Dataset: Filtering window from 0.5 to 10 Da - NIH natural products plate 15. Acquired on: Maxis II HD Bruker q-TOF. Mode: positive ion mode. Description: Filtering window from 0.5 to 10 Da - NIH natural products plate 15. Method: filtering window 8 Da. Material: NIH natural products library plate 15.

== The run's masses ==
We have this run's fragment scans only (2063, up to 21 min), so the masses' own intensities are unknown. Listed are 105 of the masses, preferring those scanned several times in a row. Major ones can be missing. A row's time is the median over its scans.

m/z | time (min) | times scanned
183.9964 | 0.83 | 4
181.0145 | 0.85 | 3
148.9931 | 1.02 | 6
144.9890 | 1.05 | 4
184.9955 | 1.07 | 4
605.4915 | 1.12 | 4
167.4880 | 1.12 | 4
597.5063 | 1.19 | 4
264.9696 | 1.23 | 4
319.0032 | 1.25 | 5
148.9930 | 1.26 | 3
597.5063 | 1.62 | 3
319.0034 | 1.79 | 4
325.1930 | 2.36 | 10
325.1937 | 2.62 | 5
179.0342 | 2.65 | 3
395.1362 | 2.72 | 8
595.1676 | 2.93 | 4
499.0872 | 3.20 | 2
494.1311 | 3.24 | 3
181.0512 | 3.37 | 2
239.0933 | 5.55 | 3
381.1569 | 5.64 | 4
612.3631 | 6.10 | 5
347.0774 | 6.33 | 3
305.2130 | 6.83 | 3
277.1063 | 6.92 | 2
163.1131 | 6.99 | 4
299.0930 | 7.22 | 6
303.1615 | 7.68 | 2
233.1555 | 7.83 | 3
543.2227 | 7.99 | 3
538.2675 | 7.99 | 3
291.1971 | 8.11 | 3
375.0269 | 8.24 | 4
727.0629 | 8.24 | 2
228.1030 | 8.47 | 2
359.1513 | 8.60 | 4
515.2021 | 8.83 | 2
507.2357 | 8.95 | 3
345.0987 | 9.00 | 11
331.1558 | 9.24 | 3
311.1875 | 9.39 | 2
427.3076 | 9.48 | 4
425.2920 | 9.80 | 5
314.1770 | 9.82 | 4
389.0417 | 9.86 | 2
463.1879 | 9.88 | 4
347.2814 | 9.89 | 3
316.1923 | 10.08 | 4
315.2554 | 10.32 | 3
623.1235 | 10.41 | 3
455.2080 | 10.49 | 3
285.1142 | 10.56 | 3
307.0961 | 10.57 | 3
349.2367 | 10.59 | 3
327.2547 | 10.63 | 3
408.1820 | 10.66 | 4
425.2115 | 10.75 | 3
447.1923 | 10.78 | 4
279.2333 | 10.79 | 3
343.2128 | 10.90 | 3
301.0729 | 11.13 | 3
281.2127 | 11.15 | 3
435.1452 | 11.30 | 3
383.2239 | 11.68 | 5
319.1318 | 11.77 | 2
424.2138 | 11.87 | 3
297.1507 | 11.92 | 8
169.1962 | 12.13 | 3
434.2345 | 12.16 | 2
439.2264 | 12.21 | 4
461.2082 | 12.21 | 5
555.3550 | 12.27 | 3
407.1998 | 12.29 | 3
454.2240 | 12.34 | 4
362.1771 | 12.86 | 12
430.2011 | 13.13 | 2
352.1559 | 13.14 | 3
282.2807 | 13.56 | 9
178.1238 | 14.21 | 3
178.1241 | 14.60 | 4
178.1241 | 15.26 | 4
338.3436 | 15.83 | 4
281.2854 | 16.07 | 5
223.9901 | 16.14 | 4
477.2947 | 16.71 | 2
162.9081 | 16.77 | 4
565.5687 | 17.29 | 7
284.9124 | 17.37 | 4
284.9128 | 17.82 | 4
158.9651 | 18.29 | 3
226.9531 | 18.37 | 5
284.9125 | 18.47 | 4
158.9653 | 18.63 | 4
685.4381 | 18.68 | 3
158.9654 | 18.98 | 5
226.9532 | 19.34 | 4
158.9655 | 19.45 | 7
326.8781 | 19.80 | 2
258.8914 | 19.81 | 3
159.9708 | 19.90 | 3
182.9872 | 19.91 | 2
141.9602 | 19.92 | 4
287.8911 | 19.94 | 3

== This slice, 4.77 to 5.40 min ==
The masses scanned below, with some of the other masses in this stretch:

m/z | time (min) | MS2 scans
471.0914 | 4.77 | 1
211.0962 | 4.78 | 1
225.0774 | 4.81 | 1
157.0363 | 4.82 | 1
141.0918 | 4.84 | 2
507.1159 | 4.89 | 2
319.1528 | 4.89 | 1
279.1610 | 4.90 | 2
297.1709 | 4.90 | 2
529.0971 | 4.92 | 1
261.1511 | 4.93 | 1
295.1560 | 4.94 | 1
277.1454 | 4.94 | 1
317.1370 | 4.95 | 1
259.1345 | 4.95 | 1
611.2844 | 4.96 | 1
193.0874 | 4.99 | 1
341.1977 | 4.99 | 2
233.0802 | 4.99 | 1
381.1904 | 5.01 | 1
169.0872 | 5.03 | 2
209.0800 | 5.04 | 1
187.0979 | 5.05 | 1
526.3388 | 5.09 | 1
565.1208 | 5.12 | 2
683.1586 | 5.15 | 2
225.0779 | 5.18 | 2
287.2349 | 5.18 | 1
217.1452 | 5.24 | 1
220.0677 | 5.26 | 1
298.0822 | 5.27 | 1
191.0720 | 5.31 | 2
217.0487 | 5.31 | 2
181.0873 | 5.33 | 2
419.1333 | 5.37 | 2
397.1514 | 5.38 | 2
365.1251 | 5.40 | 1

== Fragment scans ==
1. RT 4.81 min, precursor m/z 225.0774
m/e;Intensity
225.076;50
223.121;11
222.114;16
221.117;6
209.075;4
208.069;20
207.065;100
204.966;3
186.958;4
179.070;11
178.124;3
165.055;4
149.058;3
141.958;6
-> Likely formula C11H12O5 ([M+H]+, ion C11H13O5+). Confidence 0.90.
Peaks:
  165.055 C9H9O3+
  179.070 C10H11O3+
  207.065 C11H11O4+
  225.076 C11H13O5+ precursor

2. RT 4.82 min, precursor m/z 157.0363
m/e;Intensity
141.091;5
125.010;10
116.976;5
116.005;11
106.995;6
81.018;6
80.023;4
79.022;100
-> Ion formula C4H13O2S2+; adduct and structure open. Confidence 0.97.
Peaks:
  79.022 C2H7OS+
  125.010 C3H9OS2+

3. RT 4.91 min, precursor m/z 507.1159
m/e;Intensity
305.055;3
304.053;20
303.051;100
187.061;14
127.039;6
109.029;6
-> Neutral formula C23H22O13 ([M+H]+); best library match Quercetin-3-O-glucosyl-6''-acetate, SMILES CC(=O)OCC1OC(Oc2c(-c3ccc(O)c(O)c3)oc3cc(O)cc(O)c3c2=O)C(O)C(O)C1O. A positional isomer or stereoisomer could give the same spectrum.
Peaks:
  109.029 C6H5O2+
  127.039 C6H7O3+
  187.061 C8H11O5+
  303.051 C15H11O7+

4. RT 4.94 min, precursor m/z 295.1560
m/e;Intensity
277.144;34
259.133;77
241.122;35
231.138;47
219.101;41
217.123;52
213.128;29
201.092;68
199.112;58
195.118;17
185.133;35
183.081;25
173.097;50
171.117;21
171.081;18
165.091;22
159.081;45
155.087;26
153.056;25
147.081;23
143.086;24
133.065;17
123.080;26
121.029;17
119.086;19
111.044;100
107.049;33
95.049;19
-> [M+H]+ of C16H22O5; best candidate, uncertain: CC(=O)CCCC=CC1CC(=O)CC1C(O)C=CC(=O)O. Confidence 0.54.
Structure candidates for C16H22O5 [M+H]+, most likely first:
  CC(=O)CCCC=CC1CC(=O)CC1C(O)C=CC(=O)O, p=0.54
  other, p=0.46
Peaks:
  95.049 C6H7O+
  107.049 C7H7O+
  111.044 C6H7O2+
  119.086 C9H11+
  121.029 C7H5O2+
  123.080 C8H11O+
  133.065 C9H9O+
  143.086 C11H11+
  147.081 C10H11O+
  153.056 C8H9O3+
  155.087 C12H11+
  159.081 C11H11O+
  165.091 C10H13O2+
  171.117 C13H15+
  173.097 C12H13O+
  183.081 C13H11O+
  185.133 C14H17+
  195.118 C15H15+
  199.112 C14H15O+
  201.092 C13H13O2+
  213.128 C15H17O+
  217.123 C14H17O2+
  219.101 C13H15O3+
  231.138 C15H19O2+
  241.122 C16H17O2+
  259.133 C16H19O3+
  277.144 C16H21O4+

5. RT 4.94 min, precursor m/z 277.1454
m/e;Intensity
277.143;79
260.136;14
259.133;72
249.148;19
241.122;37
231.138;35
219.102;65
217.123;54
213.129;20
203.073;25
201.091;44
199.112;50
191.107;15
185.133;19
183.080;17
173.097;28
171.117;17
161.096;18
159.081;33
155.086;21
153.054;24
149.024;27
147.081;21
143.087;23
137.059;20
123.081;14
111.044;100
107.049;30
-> Elutes with scan 4, and together they fit one molecule, C16H22O5, as [M+H]+ there and [M+H-H2O]+ here. So this ion is probably C16H21O4+.
Peaks:
  107.049 C7H7O+
  111.044 C6H7O2+
  123.081 C8H11O+
  143.087 C11H11+
  147.081 C10H11O+
  149.024 C8H5O3+
  155.086 C12H11+
  159.081 C11H11O+
  161.096 C11H13O+
  171.117 C13H15+
  173.097 C12H13O+
  183.080 C13H11O+
  185.133 C14H17+
  191.107 C12H15O2+
  199.112 C14H15O+
  201.091 C13H13O2+
  213.129 C15H17O+
  217.123 C14H17O2+
  219.102 C13H15O3+
  231.138 C15H19O2+
  241.122 C16H17O2+
  249.148 C15H21O3+
  259.133 C16H19O3+
  277.143 C16H21O4+ precursor

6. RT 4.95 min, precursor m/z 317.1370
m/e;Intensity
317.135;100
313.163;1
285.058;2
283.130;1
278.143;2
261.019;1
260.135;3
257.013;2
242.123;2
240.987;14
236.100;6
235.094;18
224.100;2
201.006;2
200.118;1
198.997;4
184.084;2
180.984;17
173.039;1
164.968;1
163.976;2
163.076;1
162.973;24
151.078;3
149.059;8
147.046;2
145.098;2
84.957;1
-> Comes out with scan 4, and together they fit one molecule, C16H22O5, as [M+H]+ there and [M+Na]+ here. That would make the ion C16H22NaO5+.

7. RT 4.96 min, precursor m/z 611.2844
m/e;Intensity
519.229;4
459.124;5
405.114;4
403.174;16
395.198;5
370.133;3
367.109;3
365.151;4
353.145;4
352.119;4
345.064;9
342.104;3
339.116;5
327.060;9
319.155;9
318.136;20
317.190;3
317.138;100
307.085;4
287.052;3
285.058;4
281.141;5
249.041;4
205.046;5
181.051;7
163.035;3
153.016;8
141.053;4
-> Elutes with scan 4, and the two masses fit one molecule, C16H22O5, as [M+H]+ there and [2M+Na]+ here. [2M+Na]+ of C16H22O5; probably CC(=O)CCCC=CC1CC(=O)CC1C(O)C=CC(=O)O or a near isomer. Another ion of the same compound would help confirm this. Confidence 0.72.
Peaks:
  141.053 C5H10NaO3+
  153.016 C5H6NaO4+
  249.041 C12H9O6+
  319.155 C18H23O5+
  405.114 C18H22NaO9+
  459.124 C21H24NaO10+

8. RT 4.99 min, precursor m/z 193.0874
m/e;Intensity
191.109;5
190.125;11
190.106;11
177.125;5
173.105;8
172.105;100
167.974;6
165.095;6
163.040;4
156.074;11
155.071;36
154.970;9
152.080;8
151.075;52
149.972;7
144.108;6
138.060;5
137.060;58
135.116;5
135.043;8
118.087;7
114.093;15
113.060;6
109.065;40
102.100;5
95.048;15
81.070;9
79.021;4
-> Tentative composition C11H13O3+. Another ion of the same compound would help confirm this. Confidence 0.63.
Peaks:
  81.070 C6H9+
  95.048 C6H7O+
  109.065 C7H9O+
  113.060 C6H9O2+
  137.060 C8H9O2+
  151.075 C9H11O2+
  155.071 C8H11O3+
  163.040 C9H7O3+

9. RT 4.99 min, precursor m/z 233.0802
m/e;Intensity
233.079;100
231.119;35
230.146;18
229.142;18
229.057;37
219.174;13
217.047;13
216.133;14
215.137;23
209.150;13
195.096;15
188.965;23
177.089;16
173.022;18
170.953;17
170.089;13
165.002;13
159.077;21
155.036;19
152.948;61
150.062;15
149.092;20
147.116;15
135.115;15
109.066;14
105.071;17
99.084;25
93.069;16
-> Tentative composition C11H14NaO4+. Another ion of the same compound would help confirm this. Some main peaks are unassigned, so the spectrum may be mixed.

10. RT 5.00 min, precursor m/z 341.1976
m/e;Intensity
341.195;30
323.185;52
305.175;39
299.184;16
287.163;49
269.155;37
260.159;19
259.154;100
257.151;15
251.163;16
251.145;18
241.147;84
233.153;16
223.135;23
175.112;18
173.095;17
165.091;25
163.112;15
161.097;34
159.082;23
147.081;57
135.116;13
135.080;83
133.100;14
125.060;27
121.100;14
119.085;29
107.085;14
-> Tentative composition C18H29O6+. Confidence 0.85.
Peaks:
  107.085 C8H11+
  125.060 C7H9O2+
  135.080 C9H11O+
  147.081 C10H11O+
  159.082 C11H11O+
  161.097 C11H13O+
  163.112 C11H15O+
  165.091 C10H13O2+
  175.112 C12H15O+
  223.135 C13H19O3+
  233.153 C15H21O2+
  251.145 C18H19O+
  259.154 C13H23O5+
  269.155 C18H21O2+
  287.163 C18H23O3+
  305.175 C18H25O4+
  323.185 C18H27O5+
  341.195 C18H29O6+ precursor

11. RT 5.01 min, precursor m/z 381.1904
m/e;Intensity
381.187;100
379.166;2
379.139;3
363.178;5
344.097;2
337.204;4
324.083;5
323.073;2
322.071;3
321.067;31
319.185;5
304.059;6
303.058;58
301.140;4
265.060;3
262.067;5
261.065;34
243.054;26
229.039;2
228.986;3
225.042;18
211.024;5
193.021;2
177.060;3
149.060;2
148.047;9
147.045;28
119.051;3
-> Tentative composition C18H30NaO7+. A better scan would help confirm this. Some main peaks are unassigned, so the spectrum may be mixed.

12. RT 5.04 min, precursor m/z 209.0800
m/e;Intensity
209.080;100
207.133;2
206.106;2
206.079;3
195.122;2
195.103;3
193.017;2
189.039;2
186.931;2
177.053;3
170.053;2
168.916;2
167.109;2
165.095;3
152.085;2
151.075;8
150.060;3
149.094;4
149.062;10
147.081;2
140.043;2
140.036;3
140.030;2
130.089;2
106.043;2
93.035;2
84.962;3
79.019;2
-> Ion formula C9H14NaO4+; adduct and structure open. Another ion of the same compound would help confirm this.

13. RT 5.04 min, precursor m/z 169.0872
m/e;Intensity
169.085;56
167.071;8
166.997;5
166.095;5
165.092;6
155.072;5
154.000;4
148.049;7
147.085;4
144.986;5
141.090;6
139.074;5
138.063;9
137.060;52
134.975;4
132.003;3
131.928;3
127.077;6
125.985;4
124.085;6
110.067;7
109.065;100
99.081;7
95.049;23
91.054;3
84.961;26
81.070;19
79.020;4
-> Likely formula C9H12O3 ([M+H]+, ion C9H13O3+). Confidence 0.89.
Peaks:
  81.070 C6H9+
  95.049 C6H7O+
  99.081 C6H11O+
  109.065 C7H9O+
  127.077 C7H11O2+
  137.060 C8H9O2+
  141.090 C8H13O2+
  169.085 C9H13O3+ precursor

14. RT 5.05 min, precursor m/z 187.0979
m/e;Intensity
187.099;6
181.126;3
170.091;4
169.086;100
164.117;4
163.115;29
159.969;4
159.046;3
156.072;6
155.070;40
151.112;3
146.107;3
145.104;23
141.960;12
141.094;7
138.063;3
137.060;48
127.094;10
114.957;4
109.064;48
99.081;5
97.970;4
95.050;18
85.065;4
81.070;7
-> Likely formula C9H14O4 ([M+H]+, ion C9H15O4+). Confidence 0.92.
Peaks:
  81.070 C6H9+
  85.065 C5H9O+
  95.050 C6H7O+
  99.081 C6H11O+
  109.064 C7H9O+
  137.060 C8H9O2+
  155.070 C8H11O3+
  169.086 C9H13O3+
  187.099 C9H15O4+ precursor

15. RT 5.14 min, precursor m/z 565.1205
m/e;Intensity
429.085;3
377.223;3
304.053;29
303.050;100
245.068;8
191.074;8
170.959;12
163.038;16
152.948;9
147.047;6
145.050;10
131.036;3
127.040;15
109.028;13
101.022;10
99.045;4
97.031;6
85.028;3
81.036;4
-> Likely formula C25H24O15 ([M+H]+, ion C25H25O15+). Confidence 0.93.
Structure candidates for C25H24O15 [M+H]+, most likely first:
  O=C(O)CC(=O)COCC1OC(Oc2c(-c3ccc(O)c(O)c3)oc3cc(O)cc(O)c3c2=O)C(O)C(O)C1O, p=0.08
  O=C(O)CCC(=O)OCC1OC(Oc2c(-c3ccc(O)c(O)c3)oc3cc(O)cc(O)c3c2=O)C(O)C(O)C1O (in silico), p=0.05
  other, p=0.87
Peaks:
  109.028 C6H5O2+
  127.040 C6H7O3+
  145.050 C6H9O4+
  245.068 C10H13O7+
  303.050 C15H11O7+

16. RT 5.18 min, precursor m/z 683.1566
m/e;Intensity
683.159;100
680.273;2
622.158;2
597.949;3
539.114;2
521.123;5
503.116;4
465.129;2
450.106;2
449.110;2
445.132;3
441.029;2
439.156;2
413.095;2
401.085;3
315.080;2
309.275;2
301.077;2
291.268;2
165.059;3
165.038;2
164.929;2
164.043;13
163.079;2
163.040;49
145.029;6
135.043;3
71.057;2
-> Likely formula C31H32O16 ([M+Na]+, ion C31H32NaO16+). A better scan would help confirm this. Confidence 0.83.
Structure candidates for C31H32O16 [M+Na]+, most likely first:
  CC(O)(CC(=O)O)CC(=O)OC1C(OC(=O)C=Cc2ccc(O)c(O)c2)CC(O)(C(=O)O)CC1OC(=O)C=Cc1ccc(O)c(O)c1, p=0.13
  COC(=O)C1(O)CC(OC(=O)C=Cc2ccc(O)c(O)c2)C(OC(=O)C(C)(O)CC(=O)O)C(OC(=O)C=Cc2ccc(O)c(O)c2)C1, p=0.13
  CC(O)(CC(=O)O)CC(=O)OC1CC(O)(C(=O)O)CC(OC(=O)C=Cc2ccc(O)c(O)c2)C1OC(=O)C=Cc1ccc(O)c(O)c1, p=0.05
  other, p=0.69
Peaks:
  145.029 C9H5O2+
  163.040 C9H7O3+
  465.129 C27H22NaO6+
  503.116 C22H24NaO12+
  539.114 C25H24NaO12+
  683.159 C31H32NaO16+ precursor

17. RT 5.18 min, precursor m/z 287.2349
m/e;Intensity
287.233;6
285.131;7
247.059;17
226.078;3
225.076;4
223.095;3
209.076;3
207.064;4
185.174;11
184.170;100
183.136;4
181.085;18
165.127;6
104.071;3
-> Ranked ion formulas (unconfirmed): C15H31N2O3+ 0.12.

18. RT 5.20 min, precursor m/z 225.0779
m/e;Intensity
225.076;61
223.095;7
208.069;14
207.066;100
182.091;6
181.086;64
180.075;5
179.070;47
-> Likely formula C11H12O5 ([M+H]+, ion C11H13O5+). A better scan would help confirm this. Confidence 0.72.
Peaks:
  179.070 C10H11O3+
  181.086 C10H13O3+
  207.066 C11H11O4+
  225.076 C11H13O5+ precursor

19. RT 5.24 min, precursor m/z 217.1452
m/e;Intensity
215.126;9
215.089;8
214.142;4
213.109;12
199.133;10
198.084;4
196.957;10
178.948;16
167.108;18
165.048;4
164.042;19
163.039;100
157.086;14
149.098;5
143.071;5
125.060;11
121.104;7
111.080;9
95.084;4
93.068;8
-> Tentative composition C11H21O4+. This spectrum alone may not be enough to confirm it. Some main peaks are unassigned, so the spectrum may be mixed.

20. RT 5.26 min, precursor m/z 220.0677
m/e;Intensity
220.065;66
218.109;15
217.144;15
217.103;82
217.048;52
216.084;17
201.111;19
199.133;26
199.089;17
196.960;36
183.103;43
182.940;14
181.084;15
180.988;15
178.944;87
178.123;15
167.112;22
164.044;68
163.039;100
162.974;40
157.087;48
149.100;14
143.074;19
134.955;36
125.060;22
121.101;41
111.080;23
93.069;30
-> No annotation.

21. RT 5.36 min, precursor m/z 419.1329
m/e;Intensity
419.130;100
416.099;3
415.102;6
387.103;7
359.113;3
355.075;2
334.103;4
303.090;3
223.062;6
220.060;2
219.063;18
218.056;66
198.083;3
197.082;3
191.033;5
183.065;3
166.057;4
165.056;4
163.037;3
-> Likely formula C19H24O9 ([M+Na]+, ion C19H24NaO9+). Confidence 0.96.
Peaks:
  163.037 C7H8NaO3+
  191.033 C8H8NaO4+
  197.082 C10H13O4+
  218.056 C10H11NaO4+•
  219.063 C10H12NaO4+
  223.062 C11H11O5+
  419.130 C19H24NaO9+ precursor

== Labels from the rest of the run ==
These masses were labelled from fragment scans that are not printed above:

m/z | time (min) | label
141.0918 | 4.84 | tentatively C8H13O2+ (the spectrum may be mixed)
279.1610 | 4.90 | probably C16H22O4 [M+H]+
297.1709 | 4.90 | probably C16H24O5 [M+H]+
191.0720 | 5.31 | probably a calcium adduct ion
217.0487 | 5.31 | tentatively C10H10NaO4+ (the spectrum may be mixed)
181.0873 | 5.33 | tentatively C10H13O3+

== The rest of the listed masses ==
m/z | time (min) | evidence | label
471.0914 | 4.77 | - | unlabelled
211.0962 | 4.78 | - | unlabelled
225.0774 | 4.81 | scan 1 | probably C11H12O5 [M+H]+
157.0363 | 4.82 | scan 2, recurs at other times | C4H13O2S2+ (perhaps background, or a peak's tail)
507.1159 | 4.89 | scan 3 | putatively Quercetin-3-O-glucosyl-6''-acetate or an isomer, C23H22O13 [M+H]+
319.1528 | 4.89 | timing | probably [M+Na]+ of the molecule that gives 297.1709 (C16H24O5)
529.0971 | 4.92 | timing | probably [M+Na]+ of the molecule that gives 507.1159 (putatively Quercetin-3-O-glucosyl-6''-acetate or an isomer)
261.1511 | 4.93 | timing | probably [M+H-2H2O]+ of the molecule that gives 297.1709 (C16H24O5)
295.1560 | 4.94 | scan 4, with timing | probably [M+H]+ of the molecule that gives 611.2844 (likely CC(=O)CCCC=CC1CC(=O)CC1C(O)C=CC(=O)O or an isomer)
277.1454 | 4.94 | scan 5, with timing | probably [M+H-H2O]+ of the molecule that gives 611.2844 (likely CC(=O)CCCC=CC1CC(=O)CC1C(O)C=CC(=O)O or an isomer)
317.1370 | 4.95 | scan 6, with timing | probably [M+Na]+ of the molecule that gives 611.2844 (likely CC(=O)CCCC=CC1CC(=O)CC1C(O)C=CC(=O)O or an isomer)
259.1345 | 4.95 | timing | probably [M+H-2H2O]+ of the molecule that gives 611.2844 (likely CC(=O)CCCC=CC1CC(=O)CC1C(O)C=CC(=O)O or an isomer)
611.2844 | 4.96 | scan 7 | likely CC(=O)CCCC=CC1CC(=O)CC1C(O)C=CC(=O)O or an isomer, C16H22O5 [2M+Na]+
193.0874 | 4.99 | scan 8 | tentatively C11H13O3+
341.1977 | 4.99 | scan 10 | tentatively C18H29O6+
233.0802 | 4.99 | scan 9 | tentatively C11H14NaO4+ (the spectrum may be mixed)
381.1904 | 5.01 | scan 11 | tentatively C18H30NaO7+ (the spectrum may be mixed)
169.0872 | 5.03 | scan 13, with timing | probably [M+H-H2O]+ of the molecule that gives 187.0979 (C9H14O4)
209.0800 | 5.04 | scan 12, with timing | probably [M+Na]+ of the molecule that gives 187.0979 (C9H14O4)
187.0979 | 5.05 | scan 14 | probably C9H14O4 [M+H]+
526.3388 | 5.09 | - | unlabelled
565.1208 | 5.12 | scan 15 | probably C25H24O15 [M+H]+
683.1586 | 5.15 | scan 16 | probably C31H32O16 [M+Na]+
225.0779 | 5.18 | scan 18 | probably C11H12O5 [M+H]+
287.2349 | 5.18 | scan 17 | unlabelled
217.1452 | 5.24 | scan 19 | tentatively C11H21O4+ (the spectrum may be mixed)
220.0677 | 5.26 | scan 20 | unlabelled
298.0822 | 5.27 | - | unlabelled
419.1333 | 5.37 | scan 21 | probably C19H24O9 [M+Na]+
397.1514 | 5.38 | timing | probably [M+H]+ of the molecule that gives 419.1333 (C19H24O9)
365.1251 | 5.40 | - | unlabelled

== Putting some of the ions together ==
- At 4.89 min, 2 masses probably come from one molecule, putatively Quercetin-3-O-glucosyl-6''-acetate or an isomer (C23H22O13): 507.1159 [M+H]+ and 529.0971 [M+Na]+.
- At 4.90 min, 3 masses probably come from one molecule, C16H24O5: 297.1709 [M+H]+, 319.1528 [M+Na]+ and 261.1511 [M+H-2H2O]+.
- At 4.96 min, 5 masses probably come from one molecule, likely CC(=O)CCCC=CC1CC(=O)CC1C(O)C=CC(=O)O or an isomer (C16H22O5): 611.2844 [2M+Na]+, 295.1560 [M+H]+, 317.1370 [M+Na]+, 277.1454 [M+H-H2O]+ and 259.1345 [M+H-2H2O]+.
- At 5.05 min, 3 masses probably come from one molecule, C9H14O4: 187.0979 [M+H]+, 209.0800 [M+Na]+ and 169.0872 [M+H-H2O]+.
- At 5.37 min, 2 masses probably come from one molecule, C19H24O9: 419.1333 [M+Na]+ and 397.1514 [M+H]+.